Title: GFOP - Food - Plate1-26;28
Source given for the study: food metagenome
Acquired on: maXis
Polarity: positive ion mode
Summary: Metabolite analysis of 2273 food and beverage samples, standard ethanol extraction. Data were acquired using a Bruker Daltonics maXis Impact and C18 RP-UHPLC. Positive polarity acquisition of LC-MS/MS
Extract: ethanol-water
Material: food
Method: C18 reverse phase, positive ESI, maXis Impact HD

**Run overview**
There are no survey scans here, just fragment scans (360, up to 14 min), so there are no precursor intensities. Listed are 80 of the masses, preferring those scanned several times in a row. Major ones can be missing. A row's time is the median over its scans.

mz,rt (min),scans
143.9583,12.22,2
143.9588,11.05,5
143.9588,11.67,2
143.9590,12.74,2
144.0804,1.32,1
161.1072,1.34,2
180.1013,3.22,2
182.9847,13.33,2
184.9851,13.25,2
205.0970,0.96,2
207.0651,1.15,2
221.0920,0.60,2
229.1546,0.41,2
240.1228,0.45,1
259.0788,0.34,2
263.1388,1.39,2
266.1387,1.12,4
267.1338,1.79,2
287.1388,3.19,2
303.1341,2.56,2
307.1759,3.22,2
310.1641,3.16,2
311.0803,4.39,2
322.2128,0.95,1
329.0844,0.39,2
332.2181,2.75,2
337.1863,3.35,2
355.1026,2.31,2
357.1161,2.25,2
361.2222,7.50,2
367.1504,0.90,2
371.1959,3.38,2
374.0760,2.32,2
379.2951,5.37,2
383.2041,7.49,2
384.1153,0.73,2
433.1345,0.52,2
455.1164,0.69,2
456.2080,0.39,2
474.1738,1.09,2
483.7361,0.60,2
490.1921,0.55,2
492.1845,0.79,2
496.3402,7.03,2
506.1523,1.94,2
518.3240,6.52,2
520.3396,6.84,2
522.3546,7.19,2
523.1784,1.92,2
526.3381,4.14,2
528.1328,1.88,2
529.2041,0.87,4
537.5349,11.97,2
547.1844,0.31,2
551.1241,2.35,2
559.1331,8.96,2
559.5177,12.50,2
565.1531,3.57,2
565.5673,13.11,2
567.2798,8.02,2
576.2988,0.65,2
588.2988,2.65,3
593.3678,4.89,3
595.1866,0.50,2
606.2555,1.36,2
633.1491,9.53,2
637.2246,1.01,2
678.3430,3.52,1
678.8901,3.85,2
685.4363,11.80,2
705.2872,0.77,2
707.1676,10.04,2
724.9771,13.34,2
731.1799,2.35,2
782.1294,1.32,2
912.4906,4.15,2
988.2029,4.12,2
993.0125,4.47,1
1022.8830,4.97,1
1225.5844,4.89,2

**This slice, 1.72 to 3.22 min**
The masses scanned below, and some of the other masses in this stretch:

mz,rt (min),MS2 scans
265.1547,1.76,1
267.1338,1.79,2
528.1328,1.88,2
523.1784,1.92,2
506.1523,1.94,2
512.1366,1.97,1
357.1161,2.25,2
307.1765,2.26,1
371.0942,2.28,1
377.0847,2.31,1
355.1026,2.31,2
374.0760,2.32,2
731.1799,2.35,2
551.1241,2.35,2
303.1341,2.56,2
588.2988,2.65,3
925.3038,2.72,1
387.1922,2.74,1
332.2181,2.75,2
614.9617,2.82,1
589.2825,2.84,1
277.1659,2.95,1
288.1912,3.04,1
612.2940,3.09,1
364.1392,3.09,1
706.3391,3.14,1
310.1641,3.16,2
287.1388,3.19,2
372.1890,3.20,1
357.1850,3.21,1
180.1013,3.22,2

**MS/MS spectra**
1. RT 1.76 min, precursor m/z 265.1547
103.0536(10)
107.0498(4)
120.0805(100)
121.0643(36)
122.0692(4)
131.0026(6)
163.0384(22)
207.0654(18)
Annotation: C14H21N2O3+; most likely C14H20N2O3 as [M+H]+. No structure assigned. (p = 0.85).
Peak assignments:
  163.0384 C9H7O3+ loss of C5H14N2
  121.0643 C8H9O+ loss of C6H12N2O2
  103.0536 C8H7+ loss of C6H14N2O3
Ranked candidates for C14H20N2O3 [M+H]+:
  Phenylalanylvaline, CC(C)C(NC(=O)C(N)Cc1ccccc1)C(=O)O: 9%
  methyl (2S)-3-phenyl-2-(propylcarbamoylamino)propanoate, CCCNC(=O)NC(Cc1ccccc1)C(=O)OC: 4%
  not listed: 87%

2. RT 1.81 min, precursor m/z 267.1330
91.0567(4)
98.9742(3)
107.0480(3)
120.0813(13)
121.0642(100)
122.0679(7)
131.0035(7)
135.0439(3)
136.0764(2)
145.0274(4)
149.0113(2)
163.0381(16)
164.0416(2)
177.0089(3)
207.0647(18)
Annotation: Tentatively COc1ccc(CNC(CCC(N)=O)C(=O)O)cc1 (C13H18N2O4, [M+H]+). (p = 0.60). Likely class: Carboxylic acids and derivatives.
Peak assignments:
  207.0647 C11H11O4+ loss of C2H8N2
  163.0381 C9H7O3+ loss of C4H12N2O
  121.0642 C8H9O+ loss of C5H10N2O3
Ranked candidates for C13H18N2O4 [M+H]+:
  COc1ccc(CNC(CCC(N)=O)C(=O)O)cc1: 60%
  N5-(4-methoxybenzyl)glutamine, COc1ccc(CNC(=O)CCC(N)C(=O)O)cc1: 7%
  gamma-glutamyltyramine, NC(CCC(=O)NCCc1ccc(O)cc1)C(=O)O: 4%
  not listed: 29%

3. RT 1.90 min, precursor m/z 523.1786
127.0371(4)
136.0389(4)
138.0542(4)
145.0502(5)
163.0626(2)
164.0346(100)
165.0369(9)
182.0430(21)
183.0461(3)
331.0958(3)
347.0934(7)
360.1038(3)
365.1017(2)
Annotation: Likely DIBOA + O-Hex-Hex, O=C1C(OC2OC(CO)C(OC3OC(CO)C(O)C(O)C3O)C(O)C2O)Oc2ccccc2N1O or a close isomer (C20H27NO14, [M+NH4]+). (p = 0.89). Likely class: Benzoxazines.
Peak assignments:
  347.0934 C9H19N2O12+ loss of C11H12O2
  164.0346 C8H6NO3+
  138.0542 C7H8NO2+
Ranked candidates for C20H27NO14 [M+NH4]+:
  DIBOA + O-Hex-Hex, O=C1C(OC2OC(CO)C(OC3OC(CO)C(O)C(O)C3O)C(O)C2O)Oc2ccccc2N1O: 36%
  O=C1C(OC2OC(COC3OC(CO)C(O)C(O)C3O)C(O)C(O)C2O)Oc2ccccc2N1O (in silico): 3%
  not listed: 61%

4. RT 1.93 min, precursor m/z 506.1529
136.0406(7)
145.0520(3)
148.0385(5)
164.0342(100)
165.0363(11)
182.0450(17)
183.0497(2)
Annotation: Elutes with scan 3, and together they fit one molecule, C20H27NO14, as [M+NH4]+ there and [M+H]+ here. Likely DIBOA + O-Hex-Hex, O=C1C(OC2OC(CO)C(OC3OC(CO)C(O)C(O)C3O)C(O)C2O)Oc2ccccc2N1O or a close isomer (C20H27NO14, [M+H]+). (p = 0.90). Likely class: Benzoxazines.
Peak assignments:
  182.0450 C8H8NO4+
  164.0342 C8H6NO3+
  148.0385 C8H6NO2+
Ranked candidates for C20H27NO14 [M+H]+:
  DIBOA + O-Hex-Hex, O=C1C(OC2OC(CO)C(OC3OC(CO)C(O)C(O)C3O)C(O)C2O)Oc2ccccc2N1O: 18%
  O=C1C(OC2OC(COC3OC(CO)C(O)C(O)C3O)C(O)C(O)C2O)Oc2ccccc2N1O (in silico): 4%
  not listed: 78%

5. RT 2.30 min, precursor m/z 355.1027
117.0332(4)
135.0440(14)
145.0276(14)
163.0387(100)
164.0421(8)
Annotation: C16H18O9, seen as [M+H]+. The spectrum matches Chlorogenic Acid, O=C(C=Cc1ccc(O)c(O)c1)OC1CC(O)(C(=O)O)CC(O)C1O (MSI level 2). Could also be Cryptochlorogenic acid (O=C(C=Cc1ccc(O)c(O)c1)OC1C(O)CC(O)(C(=O)O)CC1O).
Peak assignments:
  163.0387 C9H7O3+ loss of C7H12O6
  145.0276 C9H5O2+
  135.0440 C8H7O2+
  117.0332 C8H5O+

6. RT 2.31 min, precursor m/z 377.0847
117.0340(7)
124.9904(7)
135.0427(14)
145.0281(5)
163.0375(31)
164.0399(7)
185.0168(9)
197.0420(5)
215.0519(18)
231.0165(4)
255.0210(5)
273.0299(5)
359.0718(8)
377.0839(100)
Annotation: Elutes with scan 5, and together they fit one molecule, C16H18O9, as [M+H]+ there and [M+Na]+ here. That would make the ion C16H18NaO9+.

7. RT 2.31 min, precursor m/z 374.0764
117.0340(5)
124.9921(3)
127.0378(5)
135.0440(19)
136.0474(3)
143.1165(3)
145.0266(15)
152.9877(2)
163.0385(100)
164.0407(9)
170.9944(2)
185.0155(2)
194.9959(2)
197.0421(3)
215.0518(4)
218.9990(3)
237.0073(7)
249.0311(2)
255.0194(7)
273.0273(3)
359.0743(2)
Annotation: No formula scored well. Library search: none.

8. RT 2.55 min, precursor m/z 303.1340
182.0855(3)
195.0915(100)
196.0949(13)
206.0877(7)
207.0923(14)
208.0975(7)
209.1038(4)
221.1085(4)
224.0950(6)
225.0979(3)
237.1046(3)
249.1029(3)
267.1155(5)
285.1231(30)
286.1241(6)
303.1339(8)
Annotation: Tentatively Aspergillspin B, OCC(O)C(O)CC(O)c1nccc2c1[nH]c1ccccc12 (C16H18N2O4, [M+H]+). (p = 0.63).
Peak assignments:
  303.1339 C16H19N2O4+ precursor
  285.1231 C16H17N2O3+ loss of H2O
  207.0923 C14H11N2+
  195.0915 C13H11N2+ loss of C3H8O4
Ranked candidates for C16H18N2O4 [M+H]+:
  Aspergillspin B, OCC(O)C(O)CC(O)c1nccc2c1[nH]c1ccccc12: 63%
  not listed: 37%

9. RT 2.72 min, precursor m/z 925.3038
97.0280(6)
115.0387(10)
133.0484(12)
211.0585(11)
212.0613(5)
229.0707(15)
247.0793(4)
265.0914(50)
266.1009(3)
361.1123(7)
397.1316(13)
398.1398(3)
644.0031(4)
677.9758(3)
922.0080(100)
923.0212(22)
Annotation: Ion formula probably C35H57O28+. Much of the strong signal is not assigned to this ion.

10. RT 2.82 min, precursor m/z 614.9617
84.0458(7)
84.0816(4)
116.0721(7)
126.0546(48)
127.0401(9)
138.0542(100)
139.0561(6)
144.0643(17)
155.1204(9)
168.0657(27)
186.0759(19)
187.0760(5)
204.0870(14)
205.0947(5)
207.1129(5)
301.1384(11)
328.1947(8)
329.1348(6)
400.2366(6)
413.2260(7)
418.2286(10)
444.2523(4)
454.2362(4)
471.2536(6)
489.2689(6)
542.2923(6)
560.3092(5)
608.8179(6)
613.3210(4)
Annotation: Low-mass fragments fit 168.0657 C8H10NO3+, 144.0643 C6H10NO3+. No formula scored well. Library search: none.

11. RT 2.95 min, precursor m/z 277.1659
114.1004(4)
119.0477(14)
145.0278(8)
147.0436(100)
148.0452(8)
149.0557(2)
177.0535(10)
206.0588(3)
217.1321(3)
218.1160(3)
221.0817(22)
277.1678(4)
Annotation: Level 3: C14H20N4O2 | [M+H]+ | Coumaroyl agmatine or isomer | NC(N)=NCCCCNC(=O)C=Cc1ccc(O)cc1.
Peak assignments:
  277.1678 C14H21N4O2+ precursor
  217.1321 C13H17N2O+ loss of CH4N2O
  147.0436 C9H7O2+ loss of C5H14N4
  119.0477 C6H5N3+•

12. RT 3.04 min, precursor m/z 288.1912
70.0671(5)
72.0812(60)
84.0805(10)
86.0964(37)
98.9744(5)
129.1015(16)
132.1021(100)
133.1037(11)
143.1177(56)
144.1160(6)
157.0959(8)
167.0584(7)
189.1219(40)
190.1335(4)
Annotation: C13H26N3O4+; most likely C13H25N3O4 as [M+H]+. No structure assigned. (p = 0.96). Likely class: Polypeptides.
Peak assignments:
  190.1335 C11H16N3+
  189.1219 C8H17N2O3+ loss of C5H9NO
  157.0959 C7H13N2O2+ loss of C6H13NO2
  143.1177 C7H15N2O+ loss of C6H11NO3
  132.1021 C6H14NO2+ loss of C7H12N2O2
  129.1015 C6H13N2O+ loss of C7H13NO3
  86.0964 C5H12N+
  84.0805 C5H10N+
  72.0812 C4H10N+
Ranked candidates for C13H25N3O4 [M+H]+:
  Val-Gly-Ile, CCC(C)C(NC(=O)CNC(=O)C(N)C(C)C)C(=O)O: 36%
  Val-Gly-Leu, CC(C)CC(NC(=O)CNC(=O)C(N)C(C)C)C(=O)O: 9%
  not listed: 55%

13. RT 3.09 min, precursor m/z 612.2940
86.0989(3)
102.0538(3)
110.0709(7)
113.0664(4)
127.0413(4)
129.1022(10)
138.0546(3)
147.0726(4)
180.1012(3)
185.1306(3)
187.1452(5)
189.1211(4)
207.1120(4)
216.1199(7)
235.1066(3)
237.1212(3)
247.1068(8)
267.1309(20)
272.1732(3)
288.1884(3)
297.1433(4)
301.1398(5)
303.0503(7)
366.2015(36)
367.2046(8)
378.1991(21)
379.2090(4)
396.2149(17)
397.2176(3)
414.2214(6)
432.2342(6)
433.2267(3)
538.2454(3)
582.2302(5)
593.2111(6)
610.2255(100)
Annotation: Low-mass fragments fit 129.1022 C6H13N2O+, 110.0709 C5H8N3+. No formula scored well. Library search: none.

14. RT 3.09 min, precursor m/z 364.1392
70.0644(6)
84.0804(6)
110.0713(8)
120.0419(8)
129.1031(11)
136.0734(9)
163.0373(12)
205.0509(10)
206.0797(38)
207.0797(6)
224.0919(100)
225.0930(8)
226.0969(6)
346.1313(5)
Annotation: Ion formula probably C18H22NO7+. (p = 0.73).
Peak assignments:
  224.0919 C11H14NO4+ loss of C7H8O3
  207.0797 C15H11O+
  206.0797 C11H12NO3+ loss of C7H10O4
  84.0804 C5H10N+
  70.0644 C4H8N+

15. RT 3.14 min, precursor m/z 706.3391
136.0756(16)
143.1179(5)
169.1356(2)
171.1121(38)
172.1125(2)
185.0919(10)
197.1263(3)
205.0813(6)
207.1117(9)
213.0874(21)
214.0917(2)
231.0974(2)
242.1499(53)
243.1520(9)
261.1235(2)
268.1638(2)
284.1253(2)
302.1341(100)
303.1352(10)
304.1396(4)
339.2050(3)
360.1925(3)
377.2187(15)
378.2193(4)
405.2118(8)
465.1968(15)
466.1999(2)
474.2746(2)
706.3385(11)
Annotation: Low-mass fragments fit 143.1179 C7H15N2O+, 136.0756 C8H10NO+. Commonly read as 136.0756 (tyrosine immonium), though other structures fit. No formula scored well. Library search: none.

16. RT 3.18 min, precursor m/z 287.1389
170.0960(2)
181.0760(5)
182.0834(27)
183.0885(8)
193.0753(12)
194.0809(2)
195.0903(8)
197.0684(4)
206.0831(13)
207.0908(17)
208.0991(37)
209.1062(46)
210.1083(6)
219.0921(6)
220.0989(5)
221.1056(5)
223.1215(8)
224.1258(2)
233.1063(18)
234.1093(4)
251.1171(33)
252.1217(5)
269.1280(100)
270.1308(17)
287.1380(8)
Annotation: C16H19N2O3+; most likely C16H18N2O3 as [M+H]+. No structure assigned. (p = 1.00). Likely class: Harmala alkaloids.
Peak assignments:
  287.1380 C16H19N2O3+ precursor
  269.1280 C16H17N2O2+ loss of H2O
  251.1171 C16H15N2O+ loss of 2 H2O
  233.1063 C16H13N2+ loss of 3 H2O
  223.1215 C15H15N2+ loss of CH2O2 + H2O
  221.1056 C15H13N2+
  219.0921 C15H11N2+
  209.1062 C14H13N2+ loss of C2H6O3
  208.0991 C14H12N2+•
  207.0908 C14H11N2+
  206.0831 C14H10N2+•
  195.0903 C13H11N2+ loss of C3H8O3
  193.0753 C13H9N2+
  182.0834 C12H10N2+•
  181.0760 C12H9N2+ loss of C4H10O3
Ranked candidates for C16H18N2O3 [M+H]+:
  5-(9H-pyrido[3,4-b]indol-1-yl)pentane-1,2,5-triol, OCC(O)CCC(O)c1nccc2c1[nH]c1ccccc12 (in silico): 7%
  CC(C(O)CO)C(O)c1nccc2c1[nH]c1ccccc12 (in silico): 5%
  OCC(O)C(O)CCc1nccc2c1[nH]c1ccccc12 (in silico): 3%
  not listed: 85%

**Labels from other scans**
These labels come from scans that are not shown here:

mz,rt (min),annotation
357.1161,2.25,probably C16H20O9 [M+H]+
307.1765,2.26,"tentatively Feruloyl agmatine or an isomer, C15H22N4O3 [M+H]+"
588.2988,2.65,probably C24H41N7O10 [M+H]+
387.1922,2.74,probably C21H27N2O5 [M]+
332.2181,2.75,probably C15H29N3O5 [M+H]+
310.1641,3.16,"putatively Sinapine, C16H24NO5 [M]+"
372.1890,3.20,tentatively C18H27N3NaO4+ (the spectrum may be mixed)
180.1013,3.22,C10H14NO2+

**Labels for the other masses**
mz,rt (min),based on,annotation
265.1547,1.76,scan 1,probably C14H20N2O3 [M+H]+
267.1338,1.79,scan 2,"tentatively COc1ccc(CNC(CCC(N)=O)C(=O)O)cc1, C13H18N2O4 [M+H]+"
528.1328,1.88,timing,probably [M+Na]+ of the molecule that gives 506.1523 (likely DIBOA + O-Hex-Hex or an isomer)
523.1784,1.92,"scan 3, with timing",probably [M+NH4]+ of the molecule that gives 506.1523 (likely DIBOA + O-Hex-Hex or an isomer)
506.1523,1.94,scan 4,"likely DIBOA + O-Hex-Hex or an isomer, C20H27NO14 [M+H]+"
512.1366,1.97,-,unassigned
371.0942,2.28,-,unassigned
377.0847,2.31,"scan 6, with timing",probably [M+Na]+ of the molecule that gives 355.1026 (putatively Chlorogenic Acid or an isomer)
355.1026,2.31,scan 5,"putatively Chlorogenic Acid or an isomer, C16H18O9 [M+H]+"
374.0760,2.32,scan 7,unassigned
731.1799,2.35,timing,probably [2M+Na]+ of the molecule that gives 355.1026 (putatively Chlorogenic Acid or an isomer)
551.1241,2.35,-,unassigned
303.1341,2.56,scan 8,"tentatively Aspergillspin B, C16H18N2O4 [M+H]+"
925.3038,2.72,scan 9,tentatively C35H57O28+ (the spectrum may be mixed)
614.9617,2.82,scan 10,unassigned
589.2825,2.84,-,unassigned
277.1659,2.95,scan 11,"tentatively Coumaroyl agmatine or an isomer, C14H20N4O2 [M+H]+"
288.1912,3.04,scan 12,probably C13H25N3O4 [M+H]+
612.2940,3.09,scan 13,unassigned
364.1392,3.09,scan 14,tentatively C18H22NO7+
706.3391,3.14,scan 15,unassigned
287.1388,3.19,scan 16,probably C16H18N2O3 [M+H]+
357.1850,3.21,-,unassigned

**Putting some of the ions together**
- At 1.94 min, 3 masses probably come from one molecule, likely DIBOA + O-Hex-Hex or an isomer (C20H27NO14): 506.1523 [M+H]+, 528.1328 [M+Na]+ and 523.1784 [M+NH4]+.
- At 2.31 min, 3 masses probably come from one molecule, putatively Chlorogenic Acid or an isomer (C16H18O9): 355.1026 [M+H]+, 377.0847 [M+Na]+ and 731.1799 [2M+Na]+.